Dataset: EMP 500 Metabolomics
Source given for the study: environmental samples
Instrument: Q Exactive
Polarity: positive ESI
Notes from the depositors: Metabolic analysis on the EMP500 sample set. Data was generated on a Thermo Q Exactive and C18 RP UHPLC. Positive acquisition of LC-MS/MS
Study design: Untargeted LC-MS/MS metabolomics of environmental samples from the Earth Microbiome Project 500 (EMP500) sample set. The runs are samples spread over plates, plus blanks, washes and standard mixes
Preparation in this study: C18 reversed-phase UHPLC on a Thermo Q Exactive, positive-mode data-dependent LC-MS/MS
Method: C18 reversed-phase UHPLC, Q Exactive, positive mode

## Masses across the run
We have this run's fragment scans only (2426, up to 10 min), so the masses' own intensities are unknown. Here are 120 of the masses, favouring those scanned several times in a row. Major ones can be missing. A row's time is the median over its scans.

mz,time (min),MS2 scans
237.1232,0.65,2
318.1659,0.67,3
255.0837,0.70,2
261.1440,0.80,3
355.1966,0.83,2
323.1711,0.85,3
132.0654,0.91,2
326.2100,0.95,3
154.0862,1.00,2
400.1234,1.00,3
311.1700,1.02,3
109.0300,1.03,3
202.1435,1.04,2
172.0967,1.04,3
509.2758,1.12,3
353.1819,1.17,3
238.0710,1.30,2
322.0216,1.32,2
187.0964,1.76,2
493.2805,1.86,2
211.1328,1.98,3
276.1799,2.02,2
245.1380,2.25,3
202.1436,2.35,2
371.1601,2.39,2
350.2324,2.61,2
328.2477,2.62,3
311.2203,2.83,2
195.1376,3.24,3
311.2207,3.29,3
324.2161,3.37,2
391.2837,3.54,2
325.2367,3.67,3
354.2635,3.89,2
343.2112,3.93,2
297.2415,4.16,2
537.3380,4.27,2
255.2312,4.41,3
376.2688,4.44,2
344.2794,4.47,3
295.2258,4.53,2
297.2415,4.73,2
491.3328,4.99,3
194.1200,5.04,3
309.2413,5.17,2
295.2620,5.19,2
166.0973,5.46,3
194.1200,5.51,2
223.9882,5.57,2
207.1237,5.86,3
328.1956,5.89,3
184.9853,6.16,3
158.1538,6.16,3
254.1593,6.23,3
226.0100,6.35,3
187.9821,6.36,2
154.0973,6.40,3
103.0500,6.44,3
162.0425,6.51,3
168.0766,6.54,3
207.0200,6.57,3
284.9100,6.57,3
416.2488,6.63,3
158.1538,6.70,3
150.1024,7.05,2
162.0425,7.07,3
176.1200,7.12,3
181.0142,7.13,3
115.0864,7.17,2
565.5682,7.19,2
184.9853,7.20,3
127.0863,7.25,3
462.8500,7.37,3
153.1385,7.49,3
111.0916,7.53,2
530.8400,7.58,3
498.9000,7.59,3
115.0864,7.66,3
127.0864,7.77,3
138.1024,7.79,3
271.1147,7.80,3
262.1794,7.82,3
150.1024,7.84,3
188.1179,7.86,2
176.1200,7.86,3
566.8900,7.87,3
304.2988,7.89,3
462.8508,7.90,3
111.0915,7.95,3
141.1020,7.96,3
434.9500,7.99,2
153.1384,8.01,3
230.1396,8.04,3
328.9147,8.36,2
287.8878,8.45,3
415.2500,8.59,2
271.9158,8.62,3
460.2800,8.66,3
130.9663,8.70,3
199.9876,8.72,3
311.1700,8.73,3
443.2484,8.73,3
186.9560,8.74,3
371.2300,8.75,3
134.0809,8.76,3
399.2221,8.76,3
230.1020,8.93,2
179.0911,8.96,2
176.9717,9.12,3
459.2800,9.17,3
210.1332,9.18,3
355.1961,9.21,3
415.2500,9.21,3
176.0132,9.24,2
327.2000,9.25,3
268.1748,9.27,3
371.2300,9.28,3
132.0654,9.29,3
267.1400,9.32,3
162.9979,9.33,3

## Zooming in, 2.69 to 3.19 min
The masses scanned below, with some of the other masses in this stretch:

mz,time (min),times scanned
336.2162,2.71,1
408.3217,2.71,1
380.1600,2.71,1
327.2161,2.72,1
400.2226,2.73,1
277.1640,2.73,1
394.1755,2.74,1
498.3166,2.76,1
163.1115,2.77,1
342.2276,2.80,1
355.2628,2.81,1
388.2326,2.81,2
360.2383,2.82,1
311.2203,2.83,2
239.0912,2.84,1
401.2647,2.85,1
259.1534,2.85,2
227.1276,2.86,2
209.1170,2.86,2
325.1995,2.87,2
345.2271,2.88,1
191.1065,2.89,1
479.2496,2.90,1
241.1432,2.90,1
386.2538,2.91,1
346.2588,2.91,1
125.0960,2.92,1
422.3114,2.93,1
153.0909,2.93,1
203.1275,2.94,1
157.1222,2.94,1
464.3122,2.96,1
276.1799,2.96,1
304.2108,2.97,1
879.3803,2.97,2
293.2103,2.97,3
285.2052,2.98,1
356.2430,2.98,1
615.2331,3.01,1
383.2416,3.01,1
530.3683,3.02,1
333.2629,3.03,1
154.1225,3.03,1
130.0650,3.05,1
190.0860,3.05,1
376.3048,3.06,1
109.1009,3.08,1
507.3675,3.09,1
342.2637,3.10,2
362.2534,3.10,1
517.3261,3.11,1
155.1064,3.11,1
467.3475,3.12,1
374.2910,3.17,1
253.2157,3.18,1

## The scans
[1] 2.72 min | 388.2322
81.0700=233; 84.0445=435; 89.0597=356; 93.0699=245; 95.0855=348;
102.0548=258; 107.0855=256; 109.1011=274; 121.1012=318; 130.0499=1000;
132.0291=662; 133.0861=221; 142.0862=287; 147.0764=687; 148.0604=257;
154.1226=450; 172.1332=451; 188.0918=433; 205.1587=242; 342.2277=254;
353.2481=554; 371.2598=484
Best ion formula, uncertain: C19H34NO7+.
Peaks:
- 81.0700: C6H9+
- 84.0445: C4H6NO+
- 89.0597: C4H9O2+
- 93.0699: C7H9+
- 95.0855: C7H11+
- 102.0548: C4H8NO2+
- 107.0855: C8H11+
- 109.1011: C8H13+
- 121.1012: C9H13+
- 130.0499: C5H8NO3+
- 132.0291: C4H6NO4+
- 133.0861: C6H13O3+
- 142.0862: C7H12NO2+
- 148.0604: C5H10NO4+
- 154.1226: C9H16NO+
- 172.1332: C9H18NO2+
- 188.0918: C8H14NO4+
- 205.1587: C14H21O+
- 342.2277: C18H32NO5+

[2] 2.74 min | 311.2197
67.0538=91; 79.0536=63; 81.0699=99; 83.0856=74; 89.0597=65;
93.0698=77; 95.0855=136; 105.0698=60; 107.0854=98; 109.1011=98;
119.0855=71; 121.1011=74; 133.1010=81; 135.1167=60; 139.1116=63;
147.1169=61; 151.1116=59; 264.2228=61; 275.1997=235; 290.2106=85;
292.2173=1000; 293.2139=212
Composition C18H31O4+; not identified further. A better scan would help confirm this.

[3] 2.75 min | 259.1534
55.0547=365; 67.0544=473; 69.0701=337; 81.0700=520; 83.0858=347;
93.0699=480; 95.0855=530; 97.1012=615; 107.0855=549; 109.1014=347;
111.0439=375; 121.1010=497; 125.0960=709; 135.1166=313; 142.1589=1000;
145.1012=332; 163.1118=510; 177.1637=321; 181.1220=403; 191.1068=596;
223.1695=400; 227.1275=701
Likely formula C13H22O5 ([M+H]+, ion C13H23O5+). A better scan would help confirm this.
Peaks:
- 55.0547: C4H7+
- 67.0544: C5H7+
- 69.0701: C5H9+
- 81.0700: C6H9+
- 83.0858: C6H11+
- 93.0699: C7H9+
- 95.0855: C7H11+
- 97.1012: C7H13+
- 107.0855: C8H11+
- 109.1014: C8H13+
- 111.0439: C6H7O2+
- 121.1010: C9H13+
- 125.0960: C8H13O+
- 135.1166: C10H15+
- 145.1012: C11H13+
- 163.1118: C11H15O+
- 181.1220: C11H17O2+
- 191.1068: C12H15O2+
- 227.1275: C12H19O4+

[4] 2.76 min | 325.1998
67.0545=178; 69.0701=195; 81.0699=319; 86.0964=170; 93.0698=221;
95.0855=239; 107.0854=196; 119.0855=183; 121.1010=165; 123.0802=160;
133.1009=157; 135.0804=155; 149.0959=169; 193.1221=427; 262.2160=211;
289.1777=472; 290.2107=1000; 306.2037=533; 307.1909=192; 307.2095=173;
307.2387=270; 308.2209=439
Losses from the precursor: H2O to 307.1909, 2 H2O to 289.1777. Low-mass fragments fit 133.1009 C10H13+, 121.1010 C9H13+, 119.0855 C9H11+, 107.0854 C8H11+, 95.0855 C7H11+, 93.0698 C7H9+, 86.0964 C5H12N+, 81.0699 C6H9+, 69.0701 C5H9+, 67.0545 C5H7+. Commonly read as 86.0964 (leucine or isoleucine immonium), though other structures fit.

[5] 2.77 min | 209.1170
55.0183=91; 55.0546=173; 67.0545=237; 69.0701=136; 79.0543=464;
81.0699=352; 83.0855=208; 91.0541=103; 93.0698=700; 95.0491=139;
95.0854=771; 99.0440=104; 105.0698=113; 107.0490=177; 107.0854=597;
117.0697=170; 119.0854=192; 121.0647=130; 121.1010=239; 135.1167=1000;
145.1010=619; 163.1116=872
Composition C12H17O3+; not identified further.
Peaks:
- 55.0183: C3H3O+
- 55.0546: C4H7+
- 67.0545: C5H7+
- 69.0701: C5H9+
- 79.0543: C6H7+
- 81.0699: C6H9+
- 83.0855: C6H11+
- 91.0541: C7H7+
- 93.0698: C7H9+
- 95.0491: C6H7O+
- 95.0854: C7H11+
- 99.0440: C5H7O2+
- 105.0698: C8H9+
- 107.0490: C7H7O+
- 107.0854: C8H11+
- 117.0697: C9H9+
- 119.0854: C9H11+
- 121.0647: C8H9O+
- 121.1010: C9H13+
- 135.1167: C10H15+
- 145.1010: C11H13+
- 163.1116: C11H15O+

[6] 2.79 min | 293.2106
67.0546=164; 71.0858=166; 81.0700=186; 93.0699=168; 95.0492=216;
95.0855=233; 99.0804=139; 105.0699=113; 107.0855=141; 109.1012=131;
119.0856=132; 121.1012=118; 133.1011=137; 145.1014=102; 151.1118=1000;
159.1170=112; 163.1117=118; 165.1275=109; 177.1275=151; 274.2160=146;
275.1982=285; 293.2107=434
Composition C18H29O3+; not identified further.
Peaks:
- 67.0546: C5H7+
- 71.0858: C5H11+
- 81.0700: C6H9+
- 93.0699: C7H9+
- 95.0492: C6H7O+
- 95.0855: C7H11+
- 99.0804: C6H11O+
- 105.0699: C8H9+
- 107.0855: C8H11+
- 109.1012: C8H13+
- 119.0856: C9H11+
- 121.1012: C9H13+
- 133.1011: C10H13+
- 145.1014: C11H13+
- 151.1118: C10H15O+
- 159.1170: C12H15+
- 163.1117: C11H15O+
- 165.1275: C11H17O+
- 177.1275: C12H17O+
- 293.2107: C18H29O3+ (precursor)

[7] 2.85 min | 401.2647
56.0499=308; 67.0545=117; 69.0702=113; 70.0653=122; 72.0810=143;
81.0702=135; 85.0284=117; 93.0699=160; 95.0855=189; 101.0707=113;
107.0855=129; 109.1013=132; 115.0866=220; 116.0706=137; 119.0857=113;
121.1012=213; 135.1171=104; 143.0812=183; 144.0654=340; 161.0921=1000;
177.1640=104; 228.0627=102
Best ion formula, uncertain: C20H37N2O6+.
Peaks:
- 56.0499: C3H6N+
- 67.0545: C5H7+
- 69.0702: C5H9+
- 70.0653: C4H8N+
- 72.0810: C4H10N+
- 81.0702: C6H9+
- 85.0284: C4H5O2+
- 93.0699: C7H9+
- 95.0855: C7H11+
- 101.0707: C4H9N2O+
- 107.0855: C8H11+
- 109.1013: C8H13+
- 115.0866: C5H11N2O+
- 116.0706: C5H10NO2+
- 119.0857: C9H11+
- 121.1012: C9H13+
- 135.1171: C10H15+
- 143.0812: C6H11N2O2+
- 144.0654: C6H10NO3+
- 161.0921: C6H13N2O3+
- 177.1640: C13H21+
- 228.0627: C10H12O6+•

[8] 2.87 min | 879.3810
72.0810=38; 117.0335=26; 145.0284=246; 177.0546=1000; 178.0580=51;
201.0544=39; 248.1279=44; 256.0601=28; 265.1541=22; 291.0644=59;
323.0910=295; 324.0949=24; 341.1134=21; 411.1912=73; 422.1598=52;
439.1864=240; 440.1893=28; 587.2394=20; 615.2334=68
Likely formula C48H54N4O12 ([M+H]+, ion C48H55N4O12+). A better scan would help confirm this.
Peaks:
- 145.0284: C9H5O2+
- 177.0546: C10H9O3+
- 248.1279: C14H18NO3+
- 291.0644: C18H11O4+
- 411.1912: C23H27N2O5+
- 422.1598: C24H24NO6+
- 439.1864: C24H27N2O6+
- 615.2334: C34H35N2O9+

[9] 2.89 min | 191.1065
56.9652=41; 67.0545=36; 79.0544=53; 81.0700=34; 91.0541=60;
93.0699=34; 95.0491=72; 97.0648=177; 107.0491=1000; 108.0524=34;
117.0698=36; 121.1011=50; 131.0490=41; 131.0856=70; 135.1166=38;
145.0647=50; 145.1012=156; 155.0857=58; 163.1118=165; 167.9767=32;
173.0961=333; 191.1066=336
Composition C12H15O2+; not identified further.
Peaks:
- 79.0544: C6H7+
- 91.0541: C7H7+
- 95.0491: C6H7O+
- 97.0648: C6H9O+
- 107.0491: C7H7O+
- 121.1011: C9H13+
- 131.0490: C9H7O+
- 131.0856: C10H11+
- 145.0647: C10H9O+
- 145.1012: C11H13+
- 155.0857: C12H11+
- 163.1118: C11H15O+
- 173.0961: C12H13O+
- 191.1066: C12H15O2+ (precursor)

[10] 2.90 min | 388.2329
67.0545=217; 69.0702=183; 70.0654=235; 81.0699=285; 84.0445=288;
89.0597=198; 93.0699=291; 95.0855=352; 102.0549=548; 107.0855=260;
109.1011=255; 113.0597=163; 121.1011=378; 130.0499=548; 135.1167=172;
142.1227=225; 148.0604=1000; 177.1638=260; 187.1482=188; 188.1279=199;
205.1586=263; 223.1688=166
Likely formula C19H33NO7 ([M+H]+, ion C19H34NO7+).
Chance of each structure for C19H33NO7 [M+H]+:
- 2-(13-carboxytridecanoylamino)pentanedioic acid, O=C(O)CCCCCCCCCCCCC(=O)NC(CCC(=O)O)C(=O)O (in silico): 9%
- CC(=CCCC(C)C(=O)NC(CCC(=O)O)C(=O)O)CCC(O)C(C)(C)O (in silico): 3%
- not listed: 88%
Peaks:
- 67.0545: C5H7+
- 69.0702: C5H9+
- 70.0654: C4H8N+
- 81.0699: C6H9+
- 84.0445: C4H6NO+
- 89.0597: C4H9O2+
- 93.0699: C7H9+
- 95.0855: C7H11+
- 102.0549: C4H8NO2+
- 107.0855: C8H11+
- 109.1011: C8H13+
- 113.0597: C6H9O2+
- 121.1011: C9H13+
- 130.0499: C5H8NO3+
- 135.1167: C10H15+
- 142.1227: C8H16NO+
- 148.0604: C5H10NO4+
- 177.1638: C13H21+
- 187.1482: C14H19+
- 188.1279: C9H18NO3+
- 205.1586: C14H21O+
- 223.1688: C14H23O2+

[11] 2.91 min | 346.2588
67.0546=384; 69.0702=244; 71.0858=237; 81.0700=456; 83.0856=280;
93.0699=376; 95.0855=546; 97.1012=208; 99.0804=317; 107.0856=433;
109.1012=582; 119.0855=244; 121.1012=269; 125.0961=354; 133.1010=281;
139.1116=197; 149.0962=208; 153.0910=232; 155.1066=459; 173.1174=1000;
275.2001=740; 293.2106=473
A weak lead: FA 18:2;O3, C18H32O5, [M+NH4]+.
Peaks:
- 67.0546: C5H7+
- 69.0702: C5H9+
- 71.0858: C5H11+
- 81.0700: C6H9+
- 83.0856: C6H11+
- 93.0699: C7H9+
- 95.0855: C7H11+
- 97.1012: C7H13+
- 99.0804: C6H11O+
- 107.0856: C8H11+
- 109.1012: C8H13+
- 119.0855: C9H11+
- 121.1012: C9H13+
- 125.0961: C8H13O+
- 133.1010: C10H13+
- 139.1116: C9H15O+
- 149.0962: C10H13O+
- 153.0910: C9H13O2+
- 155.1066: C9H15O2+
- 173.1174: C9H17O3+
- 275.2001: C18H27O2+
- 293.2106: C18H29O3+

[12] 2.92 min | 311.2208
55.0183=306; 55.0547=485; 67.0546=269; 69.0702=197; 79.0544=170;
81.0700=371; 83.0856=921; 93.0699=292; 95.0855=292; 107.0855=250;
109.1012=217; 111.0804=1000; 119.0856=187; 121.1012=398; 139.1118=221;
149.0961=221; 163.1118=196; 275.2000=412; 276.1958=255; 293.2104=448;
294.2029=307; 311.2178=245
Composition C18H31O4+; not identified further.
Peaks:
- 55.0183: C3H3O+
- 55.0547: C4H7+
- 67.0546: C5H7+
- 69.0702: C5H9+
- 79.0544: C6H7+
- 81.0700: C6H9+
- 83.0856: C6H11+
- 93.0699: C7H9+
- 95.0855: C7H11+
- 107.0855: C8H11+
- 109.1012: C8H13+
- 111.0804: C7H11O+
- 119.0856: C9H11+
- 121.1012: C9H13+
- 139.1118: C9H15O+
- 149.0961: C10H13O+
- 163.1118: C11H15O+
- 275.2000: C18H27O2+
- 293.2104: C18H29O3+
- 311.2178: C18H31O4+ (precursor)

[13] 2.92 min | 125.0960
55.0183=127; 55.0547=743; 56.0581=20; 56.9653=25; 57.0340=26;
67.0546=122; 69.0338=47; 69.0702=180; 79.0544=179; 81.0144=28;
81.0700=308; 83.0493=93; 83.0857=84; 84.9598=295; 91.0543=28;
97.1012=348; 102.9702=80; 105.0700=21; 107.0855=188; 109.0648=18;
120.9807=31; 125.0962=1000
Composition C8H13O+; not identified further. Possibly formed in the source.
Peaks:
- 55.0183: C3H3O+
- 55.0547: C4H7+
- 67.0546: C5H7+
- 69.0338: C4H5O+
- 69.0702: C5H9+
- 79.0544: C6H7+
- 81.0700: C6H9+
- 83.0493: C5H7O+
- 83.0857: C6H11+
- 97.1012: C7H13+
- 107.0855: C8H11+
- 125.0962: C8H13O+ (precursor)

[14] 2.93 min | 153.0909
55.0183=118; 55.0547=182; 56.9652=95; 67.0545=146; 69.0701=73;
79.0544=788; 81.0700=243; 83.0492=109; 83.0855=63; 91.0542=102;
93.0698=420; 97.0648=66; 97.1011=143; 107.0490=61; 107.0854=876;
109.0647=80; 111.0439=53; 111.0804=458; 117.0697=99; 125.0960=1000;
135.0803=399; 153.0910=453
Composition C9H13O2+; not identified further. Possibly formed in the source.
Peaks:
- 55.0183: C3H3O+
- 55.0547: C4H7+
- 67.0545: C5H7+
- 69.0701: C5H9+
- 79.0544: C6H7+
- 81.0700: C6H9+
- 83.0492: C5H7O+
- 83.0855: C6H11+
- 91.0542: C7H7+
- 93.0698: C7H9+
- 97.0648: C6H9O+
- 97.1011: C7H13+
- 107.0490: C7H7O+
- 107.0854: C8H11+
- 109.0647: C7H9O+
- 111.0439: C6H7O2+
- 111.0804: C7H11O+
- 117.0697: C9H9+
- 125.0960: C8H13O+
- 135.0803: C9H11O+
- 153.0910: C9H13O2+ (precursor)

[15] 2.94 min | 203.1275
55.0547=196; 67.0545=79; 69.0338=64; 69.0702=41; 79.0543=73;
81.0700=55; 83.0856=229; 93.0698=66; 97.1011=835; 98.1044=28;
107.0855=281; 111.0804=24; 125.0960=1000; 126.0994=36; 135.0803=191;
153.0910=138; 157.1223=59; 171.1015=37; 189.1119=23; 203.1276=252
Likely formula C10H18O4 ([M+H]+, ion C10H19O4+).
Chance of each structure for C10H18O4 [M+H]+:
- COC(=O)CCCCCCCC(=O)O: 59%
- Sebacic acid, O=C(O)CCCCCCCCC(=O)O: 9%
- not listed: 32%
Peaks:
- 55.0547: C4H7+
- 67.0545: C5H7+
- 69.0338: C4H5O+
- 69.0702: C5H9+
- 79.0543: C6H7+
- 81.0700: C6H9+
- 83.0856: C6H11+
- 93.0698: C7H9+
- 97.1011: C7H13+
- 107.0855: C8H11+
- 125.0960: C8H13O+
- 135.0803: C9H11O+
- 153.0910: C9H13O2+
- 157.1223: C9H17O2+
- 203.1276: C10H19O4+ (precursor)

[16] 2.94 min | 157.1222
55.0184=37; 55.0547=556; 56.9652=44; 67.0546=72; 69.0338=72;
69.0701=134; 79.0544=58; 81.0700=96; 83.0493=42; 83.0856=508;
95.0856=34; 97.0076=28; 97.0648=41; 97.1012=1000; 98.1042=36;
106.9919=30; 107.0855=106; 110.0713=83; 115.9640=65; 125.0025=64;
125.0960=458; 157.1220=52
Composition C9H17O2+; not identified further.
Peaks:
- 55.0547: C4H7+
- 67.0546: C5H7+
- 69.0338: C4H5O+
- 69.0701: C5H9+
- 79.0544: C6H7+
- 81.0700: C6H9+
- 83.0493: C5H7O+
- 83.0856: C6H11+
- 97.0648: C6H9O+
- 97.1012: C7H13+
- 107.0855: C8H11+
- 125.0960: C8H13O+
- 157.1220: C9H17O2+ (precursor)

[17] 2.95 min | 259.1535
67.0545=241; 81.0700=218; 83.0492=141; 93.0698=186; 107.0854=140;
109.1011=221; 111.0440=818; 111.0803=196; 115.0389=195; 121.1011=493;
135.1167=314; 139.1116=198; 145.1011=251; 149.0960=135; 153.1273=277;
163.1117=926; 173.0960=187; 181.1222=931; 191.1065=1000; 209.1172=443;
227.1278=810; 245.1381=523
Likely formula C13H22O5 ([M+H]+, ion C13H23O5+).
Peaks:
- 67.0545: C5H7+
- 81.0700: C6H9+
- 83.0492: C5H7O+
- 93.0698: C7H9+
- 107.0854: C8H11+
- 109.1011: C8H13+
- 111.0440: C6H7O2+
- 111.0803: C7H11O+
- 115.0389: C5H7O3+
- 121.1011: C9H13+
- 135.1167: C10H15+
- 139.1116: C9H15O+
- 145.1011: C11H13+
- 149.0960: C10H13O+
- 153.1273: C10H17O+
- 163.1117: C11H15O+
- 173.0960: C12H13O+
- 181.1222: C11H17O2+
- 191.1065: C12H15O2+
- 209.1172: C12H17O3+
- 227.1278: C12H19O4+
- 245.1381: C12H21O5+

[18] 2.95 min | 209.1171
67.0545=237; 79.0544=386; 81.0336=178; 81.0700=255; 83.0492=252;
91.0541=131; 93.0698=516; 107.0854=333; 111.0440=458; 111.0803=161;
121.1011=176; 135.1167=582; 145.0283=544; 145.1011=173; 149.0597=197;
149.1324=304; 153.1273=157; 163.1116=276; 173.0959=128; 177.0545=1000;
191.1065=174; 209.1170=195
Composition C12H17O3+; not identified further.
Peaks:
- 67.0545: C5H7+
- 79.0544: C6H7+
- 81.0336: C5H5O+
- 81.0700: C6H9+
- 83.0492: C5H7O+
- 91.0541: C7H7+
- 93.0698: C7H9+
- 107.0854: C8H11+
- 111.0440: C6H7O2+
- 111.0803: C7H11O+
- 121.1011: C9H13+
- 135.1167: C10H15+
- 145.1011: C11H13+
- 149.0597: C9H9O2+
- 153.1273: C10H17O+
- 163.1116: C11H15O+
- 173.0959: C12H13O+
- 191.1065: C12H15O2+
- 209.1170: C12H17O3+ (precursor)

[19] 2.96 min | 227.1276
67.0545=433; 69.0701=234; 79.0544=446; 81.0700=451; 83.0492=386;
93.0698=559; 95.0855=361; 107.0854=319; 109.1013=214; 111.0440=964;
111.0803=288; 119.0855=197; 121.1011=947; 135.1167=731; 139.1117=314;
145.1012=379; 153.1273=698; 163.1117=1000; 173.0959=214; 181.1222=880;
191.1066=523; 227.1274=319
Composition C12H19O4+; not identified further.
Peaks:
- 67.0545: C5H7+
- 69.0701: C5H9+
- 79.0544: C6H7+
- 81.0700: C6H9+
- 83.0492: C5H7O+
- 93.0698: C7H9+
- 95.0855: C7H11+
- 107.0854: C8H11+
- 109.1013: C8H13+
- 111.0440: C6H7O2+
- 111.0803: C7H11O+
- 119.0855: C9H11+
- 121.1011: C9H13+
- 135.1167: C10H15+
- 139.1117: C9H15O+
- 145.1012: C11H13+
- 153.1273: C10H17O+
- 163.1117: C11H15O+
- 173.0959: C12H13O+
- 181.1222: C11H17O2+
- 191.1066: C12H15O2+
- 227.1274: C12H19O4+ (precursor)

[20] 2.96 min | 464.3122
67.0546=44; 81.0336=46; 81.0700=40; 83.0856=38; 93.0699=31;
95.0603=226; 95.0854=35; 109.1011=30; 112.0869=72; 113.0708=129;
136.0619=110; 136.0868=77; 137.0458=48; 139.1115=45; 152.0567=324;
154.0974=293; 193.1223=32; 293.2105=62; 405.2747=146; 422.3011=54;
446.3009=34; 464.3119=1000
Losses from the precursor: H2O to 446.3009, C2H2O to 422.3011. Low-mass fragments fit 113.0708 C5H9N2O+, 109.1011 C8H13+, 95.0854 C7H11+, 95.0603 C5H7N2+, 93.0699 C7H9+, 83.0856 C6H11+, 81.0700 C6H9+, 81.0336 C5H5O+, 67.0546 C5H7+.

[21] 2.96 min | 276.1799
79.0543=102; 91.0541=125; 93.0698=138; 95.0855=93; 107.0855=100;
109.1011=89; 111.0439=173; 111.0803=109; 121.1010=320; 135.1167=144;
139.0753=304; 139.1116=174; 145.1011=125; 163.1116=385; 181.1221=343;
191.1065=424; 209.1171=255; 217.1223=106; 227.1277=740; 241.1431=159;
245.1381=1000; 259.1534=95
Likely formula C13H22O5 ([M+NH4]+, ion C13H26NO5+).
Peaks:
- 79.0543: C6H7+
- 91.0541: C7H7+
- 93.0698: C7H9+
- 95.0855: C7H11+
- 107.0855: C8H11+
- 109.1011: C8H13+
- 111.0439: C6H7O2+
- 111.0803: C7H11O+
- 121.1010: C9H13+
- 135.1167: C10H15+
- 139.0753: C8H11O2+
- 139.1116: C9H15O+
- 145.1011: C11H13+
- 163.1116: C11H15O+
- 181.1221: C11H17O2+
- 191.1065: C12H15O2+
- 209.1171: C12H17O3+
- 227.1277: C12H19O4+
- 241.1431: C13H21O4+
- 245.1381: C12H21O5+
- 259.1534: C13H23O5+

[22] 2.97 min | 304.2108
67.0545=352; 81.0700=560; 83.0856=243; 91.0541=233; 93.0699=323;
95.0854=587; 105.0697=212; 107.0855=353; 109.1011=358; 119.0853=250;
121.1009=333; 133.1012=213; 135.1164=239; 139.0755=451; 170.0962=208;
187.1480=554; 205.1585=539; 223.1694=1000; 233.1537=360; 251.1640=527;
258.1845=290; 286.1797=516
Likely formula C15H26O5 ([M+NH4]+, ion C15H30NO5+).
Peaks:
- 67.0545: C5H7+
- 81.0700: C6H9+
- 83.0856: C6H11+
- 91.0541: C7H7+
- 93.0699: C7H9+
- 95.0854: C7H11+
- 105.0697: C8H9+
- 107.0855: C8H11+
- 109.1011: C8H13+
- 119.0853: C9H11+
- 121.1009: C9H13+
- 133.1012: C10H13+
- 135.1164: C10H15+
- 139.0755: C8H11O2+
- 187.1480: C14H19+
- 205.1585: C14H21O+
- 223.1694: C14H23O2+
- 233.1537: C15H21O2+
- 251.1640: C15H23O3+

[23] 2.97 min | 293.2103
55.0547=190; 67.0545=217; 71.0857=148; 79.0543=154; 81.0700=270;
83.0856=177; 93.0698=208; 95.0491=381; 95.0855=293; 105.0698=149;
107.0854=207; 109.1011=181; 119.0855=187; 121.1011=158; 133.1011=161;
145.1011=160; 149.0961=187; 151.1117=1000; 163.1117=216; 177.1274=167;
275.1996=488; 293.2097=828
Composition C18H29O3+; not identified further.
Peaks:
- 55.0547: C4H7+
- 67.0545: C5H7+
- 71.0857: C5H11+
- 79.0543: C6H7+
- 81.0700: C6H9+
- 83.0856: C6H11+
- 93.0698: C7H9+
- 95.0491: C6H7O+
- 95.0855: C7H11+
- 105.0698: C8H9+
- 107.0854: C8H11+
- 109.1011: C8H13+
- 119.0855: C9H11+
- 121.1011: C9H13+
- 133.1011: C10H13+
- 145.1011: C11H13+
- 149.0961: C10H13O+
- 151.1117: C10H15O+
- 163.1117: C11H15O+
- 177.1274: C12H17O+
- 275.1996: C18H27O2+
- 293.2097: C18H29O3+ (precursor)

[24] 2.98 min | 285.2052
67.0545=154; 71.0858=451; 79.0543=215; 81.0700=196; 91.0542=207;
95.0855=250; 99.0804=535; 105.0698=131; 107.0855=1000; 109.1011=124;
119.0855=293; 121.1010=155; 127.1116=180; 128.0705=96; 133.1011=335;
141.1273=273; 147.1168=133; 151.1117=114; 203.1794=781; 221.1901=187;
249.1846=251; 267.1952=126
Likely formula C16H28O4 ([M+H]+, ion C16H29O4+).
Peaks:
- 67.0545: C5H7+
- 71.0858: C5H11+
- 79.0543: C6H7+
- 81.0700: C6H9+
- 91.0542: C7H7+
- 95.0855: C7H11+
- 99.0804: C6H11O+
- 105.0698: C8H9+
- 107.0855: C8H11+
- 109.1011: C8H13+
- 119.0855: C9H11+
- 121.1010: C9H13+
- 127.1116: C8H15O+
- 133.1011: C10H13+
- 141.1273: C9H17O+
- 147.1168: C11H15+
- 151.1117: C10H15O+
- 203.1794: C15H23+
- 221.1901: C15H25O+
- 249.1846: C16H25O2+
- 267.1952: C16H27O3+

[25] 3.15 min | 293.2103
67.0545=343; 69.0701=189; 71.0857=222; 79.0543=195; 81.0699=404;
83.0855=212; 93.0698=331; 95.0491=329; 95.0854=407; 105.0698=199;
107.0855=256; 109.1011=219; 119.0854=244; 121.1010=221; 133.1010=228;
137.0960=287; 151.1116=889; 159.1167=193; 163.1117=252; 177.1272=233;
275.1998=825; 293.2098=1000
Composition C18H29O3+; not identified further. Likely class: Fatty Acyls.
Peaks:
- 67.0545: C5H7+
- 69.0701: C5H9+
- 71.0857: C5H11+
- 79.0543: C6H7+
- 81.0699: C6H9+
- 83.0855: C6H11+
- 93.0698: C7H9+
- 95.0491: C6H7O+
- 95.0854: C7H11+
- 105.0698: C8H9+
- 107.0855: C8H11+
- 109.1011: C8H13+
- 119.0854: C9H11+
- 121.1010: C9H13+
- 133.1010: C10H13+
- 137.0960: C9H13O+
- 151.1116: C10H15O+
- 159.1167: C12H15+
- 163.1117: C11H15O+
- 177.1272: C12H17O+
- 275.1998: C18H27O2+
- 293.2098: C18H29O3+ (precursor)

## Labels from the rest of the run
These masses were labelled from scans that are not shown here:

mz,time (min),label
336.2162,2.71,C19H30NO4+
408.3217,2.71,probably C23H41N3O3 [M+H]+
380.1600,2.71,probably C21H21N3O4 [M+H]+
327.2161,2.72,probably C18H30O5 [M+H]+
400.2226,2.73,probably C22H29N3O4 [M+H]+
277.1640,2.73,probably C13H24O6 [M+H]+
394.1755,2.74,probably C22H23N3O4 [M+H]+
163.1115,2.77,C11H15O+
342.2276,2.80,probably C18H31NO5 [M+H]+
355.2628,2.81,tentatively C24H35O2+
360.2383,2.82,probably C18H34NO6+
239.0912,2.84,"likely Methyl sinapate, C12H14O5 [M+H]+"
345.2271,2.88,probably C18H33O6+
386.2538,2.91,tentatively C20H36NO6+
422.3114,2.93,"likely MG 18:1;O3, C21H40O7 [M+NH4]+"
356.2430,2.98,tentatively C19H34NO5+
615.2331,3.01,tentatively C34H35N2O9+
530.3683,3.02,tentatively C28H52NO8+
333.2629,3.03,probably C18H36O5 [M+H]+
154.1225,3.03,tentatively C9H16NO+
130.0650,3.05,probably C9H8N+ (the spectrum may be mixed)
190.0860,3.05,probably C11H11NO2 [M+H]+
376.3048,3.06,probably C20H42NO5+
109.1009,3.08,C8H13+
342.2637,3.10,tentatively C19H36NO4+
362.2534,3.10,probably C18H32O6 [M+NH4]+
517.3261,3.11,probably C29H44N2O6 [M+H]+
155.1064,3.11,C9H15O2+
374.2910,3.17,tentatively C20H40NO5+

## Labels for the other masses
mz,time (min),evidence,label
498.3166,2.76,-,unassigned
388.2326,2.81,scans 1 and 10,probably C19H33NO7 [M+H]+
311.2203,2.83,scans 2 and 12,probably C18H31O4+
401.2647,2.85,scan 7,tentatively C20H37N2O6+
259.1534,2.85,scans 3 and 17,probably C13H22O5 [M+H]+
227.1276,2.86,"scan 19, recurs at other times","C12H19O4+ (perhaps background, or a peak's tail)"
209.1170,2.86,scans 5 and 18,C12H17O3+
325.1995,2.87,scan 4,unassigned
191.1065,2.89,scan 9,C12H15O2+
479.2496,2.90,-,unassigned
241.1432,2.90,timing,probably [M+H-H2O]+ of the molecule that gives 259.1534 (C13H22O5)
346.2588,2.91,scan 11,"tentatively FA 18:2;O3, C18H32O5 [M+NH4]+"
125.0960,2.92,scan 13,C8H13O+
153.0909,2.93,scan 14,C9H13O2+
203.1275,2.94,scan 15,probably C10H18O4 [M+H]+
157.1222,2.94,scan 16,C9H17O2+
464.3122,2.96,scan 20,unassigned
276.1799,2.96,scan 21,probably C13H22O5 [M+NH4]+
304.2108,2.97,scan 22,probably C15H26O5 [M+NH4]+
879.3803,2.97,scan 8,probably C48H54N4O12 [M+H]+
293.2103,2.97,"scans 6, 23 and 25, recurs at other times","C18H29O3+ (perhaps background, or a peak's tail)"
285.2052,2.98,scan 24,probably C16H28O4 [M+H]+
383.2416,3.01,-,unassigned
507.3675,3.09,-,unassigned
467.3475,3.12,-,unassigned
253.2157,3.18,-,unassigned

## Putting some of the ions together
- At 2.85 min, 2 masses probably come from one molecule, C13H22O5: 259.1534 [M+H]+ and 241.1432 [M+H-H2O]+.